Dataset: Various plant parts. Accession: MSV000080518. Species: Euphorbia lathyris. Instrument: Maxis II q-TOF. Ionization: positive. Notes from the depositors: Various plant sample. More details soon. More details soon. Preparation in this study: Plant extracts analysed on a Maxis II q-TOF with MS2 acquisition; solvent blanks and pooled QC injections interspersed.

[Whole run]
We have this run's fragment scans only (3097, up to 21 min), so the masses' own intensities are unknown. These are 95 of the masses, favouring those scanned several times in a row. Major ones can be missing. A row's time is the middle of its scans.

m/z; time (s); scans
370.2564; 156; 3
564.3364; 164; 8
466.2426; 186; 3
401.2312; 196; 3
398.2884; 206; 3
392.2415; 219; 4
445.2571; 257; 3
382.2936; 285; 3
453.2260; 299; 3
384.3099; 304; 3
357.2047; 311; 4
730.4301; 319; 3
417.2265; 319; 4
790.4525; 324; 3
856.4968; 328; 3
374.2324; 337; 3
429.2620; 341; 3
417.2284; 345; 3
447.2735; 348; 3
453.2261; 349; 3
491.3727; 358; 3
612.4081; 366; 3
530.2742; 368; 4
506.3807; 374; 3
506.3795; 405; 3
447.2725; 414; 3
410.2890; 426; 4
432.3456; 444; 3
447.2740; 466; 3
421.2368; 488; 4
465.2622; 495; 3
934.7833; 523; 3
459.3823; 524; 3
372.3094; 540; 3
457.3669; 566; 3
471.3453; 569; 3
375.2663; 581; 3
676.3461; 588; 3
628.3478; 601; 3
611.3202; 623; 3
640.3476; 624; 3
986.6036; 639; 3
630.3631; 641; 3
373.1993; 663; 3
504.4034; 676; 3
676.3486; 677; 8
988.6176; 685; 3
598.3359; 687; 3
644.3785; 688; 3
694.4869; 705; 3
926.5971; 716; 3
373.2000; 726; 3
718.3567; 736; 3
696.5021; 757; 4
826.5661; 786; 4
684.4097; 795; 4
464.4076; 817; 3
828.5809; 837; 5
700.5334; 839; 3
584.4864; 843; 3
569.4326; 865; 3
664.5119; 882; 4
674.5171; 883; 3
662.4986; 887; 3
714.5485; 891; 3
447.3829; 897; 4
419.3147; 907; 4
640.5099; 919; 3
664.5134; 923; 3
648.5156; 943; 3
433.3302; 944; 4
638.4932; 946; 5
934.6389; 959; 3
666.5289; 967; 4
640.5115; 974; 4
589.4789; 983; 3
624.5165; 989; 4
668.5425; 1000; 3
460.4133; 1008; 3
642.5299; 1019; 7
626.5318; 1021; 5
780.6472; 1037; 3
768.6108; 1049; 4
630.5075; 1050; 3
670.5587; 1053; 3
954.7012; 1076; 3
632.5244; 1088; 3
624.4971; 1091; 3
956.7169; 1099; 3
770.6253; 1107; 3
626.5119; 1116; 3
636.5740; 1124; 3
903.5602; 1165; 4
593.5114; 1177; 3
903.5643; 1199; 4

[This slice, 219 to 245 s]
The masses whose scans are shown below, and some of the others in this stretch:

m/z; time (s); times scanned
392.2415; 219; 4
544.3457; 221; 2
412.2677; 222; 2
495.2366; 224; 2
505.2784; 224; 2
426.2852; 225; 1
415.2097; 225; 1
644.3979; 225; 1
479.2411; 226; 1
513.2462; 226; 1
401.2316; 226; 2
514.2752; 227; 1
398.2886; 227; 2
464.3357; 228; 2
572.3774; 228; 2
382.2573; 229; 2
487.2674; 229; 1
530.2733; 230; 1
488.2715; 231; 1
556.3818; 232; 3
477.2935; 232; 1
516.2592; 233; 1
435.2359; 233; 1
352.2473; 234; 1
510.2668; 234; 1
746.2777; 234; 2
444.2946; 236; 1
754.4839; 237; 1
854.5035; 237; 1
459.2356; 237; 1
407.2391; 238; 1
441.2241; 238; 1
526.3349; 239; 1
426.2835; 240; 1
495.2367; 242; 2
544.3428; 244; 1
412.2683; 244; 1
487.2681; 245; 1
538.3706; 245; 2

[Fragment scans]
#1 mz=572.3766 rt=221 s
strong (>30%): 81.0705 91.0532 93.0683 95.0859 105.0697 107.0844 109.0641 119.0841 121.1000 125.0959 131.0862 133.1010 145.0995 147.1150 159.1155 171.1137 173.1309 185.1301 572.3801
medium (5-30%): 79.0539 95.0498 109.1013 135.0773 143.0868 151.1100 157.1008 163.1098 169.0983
Level 3: related to the [M+NH4]+ ion of a known compound, C=C1C(OC2OC(CO)C(O)C(O)C2O)CC2C(C)(C)C(O)CCC2(C)C1CCC(C)=CCO, with +C4H6O (+70.0419 Da). Formula C30H50O9, [M+NH4]+. The scaffold is a hypothesis.
Peak assignments: 79.0539 = C6H7+ | 81.0705 = C6H9+ | 91.0532 = C7H7+ | 95.0859 = C7H11+ | 105.0697 = C8H9+ | 107.0844 = C8H11+ | 109.0641 = C7H9O+ | 109.1013 = C8H13+ | 119.0841 = C9H11+ | 125.0959 = C8H13O+ | 145.0995 = C11H13+ | 147.1150 = C11H15+ | 151.1100 = C10H15O+ | 157.1008 = C12H13+ | 159.1155 = C12H15+ | 163.1098 = C11H15O+ | 173.1309 = C13H17+ | 572.3801 = C30H54NO9+ precursor

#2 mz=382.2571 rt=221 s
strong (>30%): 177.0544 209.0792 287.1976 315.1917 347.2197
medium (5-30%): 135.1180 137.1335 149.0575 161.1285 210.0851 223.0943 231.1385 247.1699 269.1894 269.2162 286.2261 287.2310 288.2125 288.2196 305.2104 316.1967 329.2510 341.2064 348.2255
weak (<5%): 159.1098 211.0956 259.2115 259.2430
C21H36NO5+; most likely C21H32O5 as [M+NH4]+. No structure assigned.
Peak assignments: 177.0544 = C10H9O3+ | 209.0792 = C11H13O4+ | 211.0956 = C11H15O4+ | 223.0943 = C12H15O4+ | 269.1894 = C19H25O+ | 287.1976 = C19H27O2+ | 305.2104 = C19H29O3+ loss of C2H7NO2 | 315.1917 = C20H27O3+ | 347.2197 = C21H31O4+ loss of H2O + NH3

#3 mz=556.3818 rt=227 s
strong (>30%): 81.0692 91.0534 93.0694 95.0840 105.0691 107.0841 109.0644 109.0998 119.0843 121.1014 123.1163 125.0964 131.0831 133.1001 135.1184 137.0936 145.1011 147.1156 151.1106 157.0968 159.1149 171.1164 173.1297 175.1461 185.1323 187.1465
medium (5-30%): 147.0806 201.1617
C30H54NO8+; most likely C30H50O8 as [M+NH4]+. No structure assigned.
Peak assignments: 81.0692 = C6H9+ | 91.0534 = C7H7+ | 93.0694 = C7H9+ | 95.0840 = C7H11+ | 105.0691 = C8H9+ | 107.0841 = C8H11+ | 109.0644 = C7H9O+ | 109.0998 = C8H13+ | 119.0843 = C9H11+ | 123.1163 = C9H15+ | 125.0964 = C8H13O+ | 145.1011 = C11H13+ | 147.0806 = C10H11O+ | 147.1156 = C11H15+ | 151.1106 = C10H15O+ | 159.1149 = C12H15+ | 171.1164 = C13H15+ | 175.1461 = C13H19+ | 185.1323 = C14H17+ | 187.1465 = C14H19+ | 201.1617 = C15H21+

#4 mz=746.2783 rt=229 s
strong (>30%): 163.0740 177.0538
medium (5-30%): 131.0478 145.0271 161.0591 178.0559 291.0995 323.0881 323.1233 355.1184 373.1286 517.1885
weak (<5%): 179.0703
C40H44NO13+; most likely C40H40O13 as [M+NH4]+. No structure assigned.
Possible structures for C40H40O13 [M+NH4]+ (probability): COc1cc(C=CC(=O)OCC=Cc2ccc(OC(COC(=O)C=Cc3ccc(O)c(OC)c3)C(O)c3ccc(O)c(OC)c3)c(OC)c2)ccc1O (in silico) (22%) | other (78%)
Peak assignments: 131.0478 = C9H7O+ | 145.0271 = C9H5O2+ | 161.0591 = C10H9O2+ | 163.0740 = C10H11O2+ | 177.0538 = C10H9O3+ | 179.0703 = C10H11O3+ | 291.0995 = C19H15O3+ | 323.0881 = C19H15O5+ | 355.1184 = C23H17NO3+• | 373.1286 = C23H19NO4+• | 517.1885 = C23H33O13+

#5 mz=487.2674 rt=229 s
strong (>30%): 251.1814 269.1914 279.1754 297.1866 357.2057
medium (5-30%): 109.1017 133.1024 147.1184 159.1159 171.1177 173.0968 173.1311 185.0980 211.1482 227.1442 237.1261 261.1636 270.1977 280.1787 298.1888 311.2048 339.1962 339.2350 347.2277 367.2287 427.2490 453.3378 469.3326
Small ions: 173.1311 C13H17+, 159.1159 C12H15+.

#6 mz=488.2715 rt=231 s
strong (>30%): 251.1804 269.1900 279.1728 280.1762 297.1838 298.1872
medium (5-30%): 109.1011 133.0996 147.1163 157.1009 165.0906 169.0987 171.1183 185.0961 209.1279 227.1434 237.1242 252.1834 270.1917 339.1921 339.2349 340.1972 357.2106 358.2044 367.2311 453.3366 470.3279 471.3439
Small ions: 157.1009 C12H13+, 147.1163 C11H15+, 109.1011 C8H13+.

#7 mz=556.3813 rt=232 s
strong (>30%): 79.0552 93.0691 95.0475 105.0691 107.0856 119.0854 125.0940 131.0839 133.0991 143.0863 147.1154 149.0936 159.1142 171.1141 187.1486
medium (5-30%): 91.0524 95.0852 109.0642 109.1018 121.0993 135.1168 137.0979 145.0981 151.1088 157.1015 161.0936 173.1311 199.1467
Composition C30H54NO8+; not identified further. This ion alone may not settle the call.

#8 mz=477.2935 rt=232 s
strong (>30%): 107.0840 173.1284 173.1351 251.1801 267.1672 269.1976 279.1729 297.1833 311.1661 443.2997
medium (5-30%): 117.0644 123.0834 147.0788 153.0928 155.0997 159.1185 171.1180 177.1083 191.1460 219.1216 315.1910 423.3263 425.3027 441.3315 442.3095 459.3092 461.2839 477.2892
Best ion formula, uncertain: C26H41N2O6+.

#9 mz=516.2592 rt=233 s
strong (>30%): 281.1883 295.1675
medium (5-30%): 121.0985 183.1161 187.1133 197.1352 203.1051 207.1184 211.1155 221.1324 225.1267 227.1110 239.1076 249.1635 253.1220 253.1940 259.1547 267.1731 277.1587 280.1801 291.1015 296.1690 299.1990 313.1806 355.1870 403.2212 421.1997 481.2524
Neutral losses: C8H13NO5 to 313.1806.

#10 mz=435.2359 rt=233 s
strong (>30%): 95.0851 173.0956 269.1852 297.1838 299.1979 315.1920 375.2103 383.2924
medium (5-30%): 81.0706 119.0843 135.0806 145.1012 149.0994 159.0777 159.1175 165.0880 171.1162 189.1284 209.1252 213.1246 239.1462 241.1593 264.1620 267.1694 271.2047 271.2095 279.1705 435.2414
C24H35O7+; most likely C24H34O7 as [M+H]+. No structure assigned.
Possible structures for C24H34O7 [M+H]+ (probability): Ajugarin I, CC(=O)OCC12C(OC(C)=O)CC(C)C(C)(CCC3=CC(=O)OC3)C1CCCC21CO1 (37%) | other (63%)
Peak assignments: 95.0851 = C7H11+ | 119.0843 = C9H11+ | 135.0806 = C9H11O+ | 145.1012 = C11H13+ | 171.1162 = C13H15+ | 173.0956 = C12H13O+ | 239.1462 = C10H23O6+ | 271.2047 = C19H27O+ | 297.1838 = C20H25O2+ | 299.1979 = C20H27O2+ | 315.1920 = C20H27O3+

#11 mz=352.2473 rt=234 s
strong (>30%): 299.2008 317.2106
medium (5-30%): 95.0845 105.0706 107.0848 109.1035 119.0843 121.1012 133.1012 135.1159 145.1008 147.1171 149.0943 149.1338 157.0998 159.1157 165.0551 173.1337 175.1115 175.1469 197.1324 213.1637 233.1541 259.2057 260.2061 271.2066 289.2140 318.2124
C20H34NO4+; most likely C20H30O4 as [M+NH4]+. No structure assigned.
Peak assignments: 95.0845 = C7H11+ | 107.0848 = C8H11+ | 119.0843 = C9H11+ | 135.1159 = C10H15+ | 145.1008 = C11H13+ | 149.0943 = C10H13O+ | 157.0998 = C12H13+ | 159.1157 = C12H15+ | 175.1115 = C12H15O+ | 175.1469 = C13H19+ | 259.2057 = C18H27O+ loss of C2H7NO3 | 289.2140 = C19H29O2+ loss of CH5NO2 | 299.2008 = C20H27O2+ loss of 2 H2O + NH3 | 317.2106 = C20H29O3+ loss of H2O + NH3

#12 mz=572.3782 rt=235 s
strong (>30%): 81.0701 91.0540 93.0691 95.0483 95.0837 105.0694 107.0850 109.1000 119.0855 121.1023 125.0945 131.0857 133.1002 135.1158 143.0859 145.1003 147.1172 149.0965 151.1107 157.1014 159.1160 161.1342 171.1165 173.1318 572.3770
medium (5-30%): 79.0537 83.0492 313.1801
Composition C30H54NO9+; not identified further.
Peak assignments: 79.0537 = C6H7+ | 81.0701 = C6H9+ | 83.0492 = C5H7O+ | 91.0540 = C7H7+ | 93.0691 = C7H9+ | 95.0483 = C6H7O+ | 105.0694 = C8H9+ | 107.0850 = C8H11+ | 109.1000 = C8H13+ | 119.0855 = C9H11+ | 125.0945 = C8H13O+ | 131.0857 = C10H11+ | 135.1158 = C10H15+ | 145.1003 = C11H13+ | 151.1107 = C10H15O+ | 159.1160 = C12H15+ | 171.1165 = C13H15+ | 173.1318 = C13H17+ | 313.1801 = C23H23N+• | 572.3770 = C30H54NO9+ precursor

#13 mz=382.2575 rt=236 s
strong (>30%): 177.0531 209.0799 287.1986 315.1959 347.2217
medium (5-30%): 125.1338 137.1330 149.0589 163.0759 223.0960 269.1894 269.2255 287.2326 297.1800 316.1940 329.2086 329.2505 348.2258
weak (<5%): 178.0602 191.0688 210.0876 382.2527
C21H36NO5+; most likely C21H32O5 as [M+NH4]+. No structure assigned.
Peak assignments: 149.0589 = C9H9O2+ | 177.0531 = C10H9O3+ | 191.0688 = C11H11O3+ | 209.0799 = C11H13O4+ | 223.0960 = C12H15O4+ | 269.1894 = C19H25O+ | 269.2255 = C20H29+ | 287.1986 = C19H27O2+ | 329.2086 = C21H29O3+ loss of 2 H2O + NH3 | 347.2217 = C21H31O4+ loss of H2O + NH3 | 382.2527 = C21H36NO5+ precursor

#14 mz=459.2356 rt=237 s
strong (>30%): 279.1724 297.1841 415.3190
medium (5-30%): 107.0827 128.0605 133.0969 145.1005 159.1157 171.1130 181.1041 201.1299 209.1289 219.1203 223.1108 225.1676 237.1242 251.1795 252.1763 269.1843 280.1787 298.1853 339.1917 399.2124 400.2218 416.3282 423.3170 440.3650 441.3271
Composition C26H35O7+; not identified further.
Peak assignments: 145.1005 = C11H13+ | 159.1157 = C12H15+ | 219.1203 = C10H19O5+ | 223.1108 = C16H15O+ | 251.1795 = C19H23+ | 279.1724 = C20H23O+ | 297.1841 = C20H25O2+ | 339.1917 = C22H27O3+ | 399.2124 = C24H31O5+ loss of C2H4O2

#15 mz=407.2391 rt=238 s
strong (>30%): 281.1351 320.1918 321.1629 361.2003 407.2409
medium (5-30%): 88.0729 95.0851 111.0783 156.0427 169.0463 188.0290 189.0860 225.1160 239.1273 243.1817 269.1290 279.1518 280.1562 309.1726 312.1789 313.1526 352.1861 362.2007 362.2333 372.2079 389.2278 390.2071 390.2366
C21H36NaO6+; most likely C21H36O6 as [M+Na]+. No structure assigned. This ion alone may not settle the call.
Peak assignments: 95.0851 = C7H11+ | 111.0783 = C5H12NaO+ | 169.0463 = C6H10NaO4+ | 239.1273 = C13H19O4+ | 389.2278 = C21H34NaO5+ loss of H2O | 407.2409 = C21H36NaO6+ precursor

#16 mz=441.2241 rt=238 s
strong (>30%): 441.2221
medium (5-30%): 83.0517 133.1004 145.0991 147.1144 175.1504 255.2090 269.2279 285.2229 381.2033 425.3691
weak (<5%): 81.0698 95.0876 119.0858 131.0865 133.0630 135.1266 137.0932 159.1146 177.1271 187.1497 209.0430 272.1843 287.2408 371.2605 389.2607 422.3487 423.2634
Neutral losses: C2H4O2 to 381.2033. Small ions: 119.0858 C9H11+, 81.0698 C6H9+.

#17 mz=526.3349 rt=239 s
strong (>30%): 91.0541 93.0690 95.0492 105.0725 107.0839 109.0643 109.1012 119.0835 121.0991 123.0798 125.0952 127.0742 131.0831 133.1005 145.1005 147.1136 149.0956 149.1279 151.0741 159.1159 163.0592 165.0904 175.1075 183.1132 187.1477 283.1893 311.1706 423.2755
Best ion formula, uncertain: C28H48NO8+.
Peak assignments: 91.0541 = C7H7+ | 93.0690 = C7H9+ | 95.0492 = C6H7O+ | 107.0839 = C8H11+ | 109.0643 = C7H9O+ | 109.1012 = C8H13+ | 123.0798 = C8H11O+ | 125.0952 = C8H13O+ | 127.0742 = C7H11O2+ | 145.1005 = C11H13+ | 149.0956 = C10H13O+ | 151.0741 = C9H11O2+ | 159.1159 = C12H15+ | 163.0592 = C6H11O5+ | 165.0904 = C10H13O2+ | 187.1477 = C14H19+ | 283.1893 = C16H27O4+ | 311.1706 = C16H25NO5+• | 423.2755 = C27H37NO3+•

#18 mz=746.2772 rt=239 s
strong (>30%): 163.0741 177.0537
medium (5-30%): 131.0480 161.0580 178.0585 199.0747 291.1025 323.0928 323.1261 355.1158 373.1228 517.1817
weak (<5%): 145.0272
C40H44NO13+; most likely C40H40O13 as [M+NH4]+. No structure assigned.
Possible structures for C40H40O13 [M+NH4]+ (probability): COc1cc(C=CC(=O)OCC=Cc2ccc(OC(COC(=O)C=Cc3ccc(O)c(OC)c3)C(O)c3ccc(O)c(OC)c3)c(OC)c2)ccc1O (in silico) (22%) | other (78%)
Peak assignments: 131.0480 = C9H7O+ | 145.0272 = C9H5O2+ | 161.0580 = C10H9O2+ | 163.0741 = C10H11O2+ | 177.0537 = C10H9O3+ | 199.0747 = C13H11O2+ | 291.1025 = C22H13N+• | 323.0928 = C22H13NO2+• | 323.1261 = C20H19O4+ | 355.1158 = C20H19O6+ | 517.1817 = C30H29O8+

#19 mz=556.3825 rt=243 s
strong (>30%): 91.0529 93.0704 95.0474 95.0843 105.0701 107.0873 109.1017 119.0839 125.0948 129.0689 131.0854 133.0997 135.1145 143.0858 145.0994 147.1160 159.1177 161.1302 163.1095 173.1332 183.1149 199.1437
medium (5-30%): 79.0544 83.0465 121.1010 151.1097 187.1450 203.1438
C30H54NO8+; most likely C30H50O8 as [M+NH4]+. No structure assigned.
Peak assignments: 79.0544 = C6H7+ | 91.0529 = C7H7+ | 93.0704 = C7H9+ | 95.0843 = C7H11+ | 105.0701 = C8H9+ | 119.0839 = C9H11+ | 125.0948 = C8H13O+ | 129.0689 = C10H9+ | 131.0854 = C10H11+ | 145.0994 = C11H13+ | 147.1160 = C11H15+ | 183.1149 = C14H15+

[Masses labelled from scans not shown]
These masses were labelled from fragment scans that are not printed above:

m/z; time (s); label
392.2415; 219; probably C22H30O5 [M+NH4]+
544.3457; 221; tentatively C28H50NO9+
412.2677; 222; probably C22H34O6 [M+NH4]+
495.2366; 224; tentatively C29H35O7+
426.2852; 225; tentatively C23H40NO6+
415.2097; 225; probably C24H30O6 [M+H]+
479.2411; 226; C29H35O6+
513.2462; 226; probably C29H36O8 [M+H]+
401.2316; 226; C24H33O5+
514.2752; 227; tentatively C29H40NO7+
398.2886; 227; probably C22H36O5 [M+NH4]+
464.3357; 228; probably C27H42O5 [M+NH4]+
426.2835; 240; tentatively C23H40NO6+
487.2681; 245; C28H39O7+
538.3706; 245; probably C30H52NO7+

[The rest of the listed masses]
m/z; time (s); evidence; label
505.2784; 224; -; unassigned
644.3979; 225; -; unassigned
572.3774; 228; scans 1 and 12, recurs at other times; probably C30H50O9 [M+NH4]+ (perhaps background, or a peak's tail)
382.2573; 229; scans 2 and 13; probably C21H32O5 [M+NH4]+
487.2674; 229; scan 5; unassigned
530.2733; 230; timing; probably [M+NH4]+ of the molecule that gives 513.2462 (C29H36O8)
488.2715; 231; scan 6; unassigned
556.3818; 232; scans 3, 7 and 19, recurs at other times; probably C30H50O8 [M+NH4]+ (perhaps background, or a peak's tail)
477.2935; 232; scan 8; tentatively C26H41N2O6+
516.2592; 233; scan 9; unassigned
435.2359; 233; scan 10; probably C24H34O7 [M+H]+
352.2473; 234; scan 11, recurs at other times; probably C20H30O4 [M+NH4]+ (perhaps background, or a peak's tail)
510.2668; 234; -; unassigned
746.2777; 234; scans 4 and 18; probably C40H40O13 [M+NH4]+
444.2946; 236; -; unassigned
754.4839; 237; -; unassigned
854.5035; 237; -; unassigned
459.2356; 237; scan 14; C26H35O7+
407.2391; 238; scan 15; probably C21H36O6 [M+Na]+
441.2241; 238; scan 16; unassigned
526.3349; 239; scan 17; tentatively C28H48NO8+
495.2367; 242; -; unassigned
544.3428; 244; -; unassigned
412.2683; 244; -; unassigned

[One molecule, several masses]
- At 226 s, 2 masses probably come from one molecule, C29H36O8: 513.2462 [M+H]+ and 530.2733 [M+NH4]+.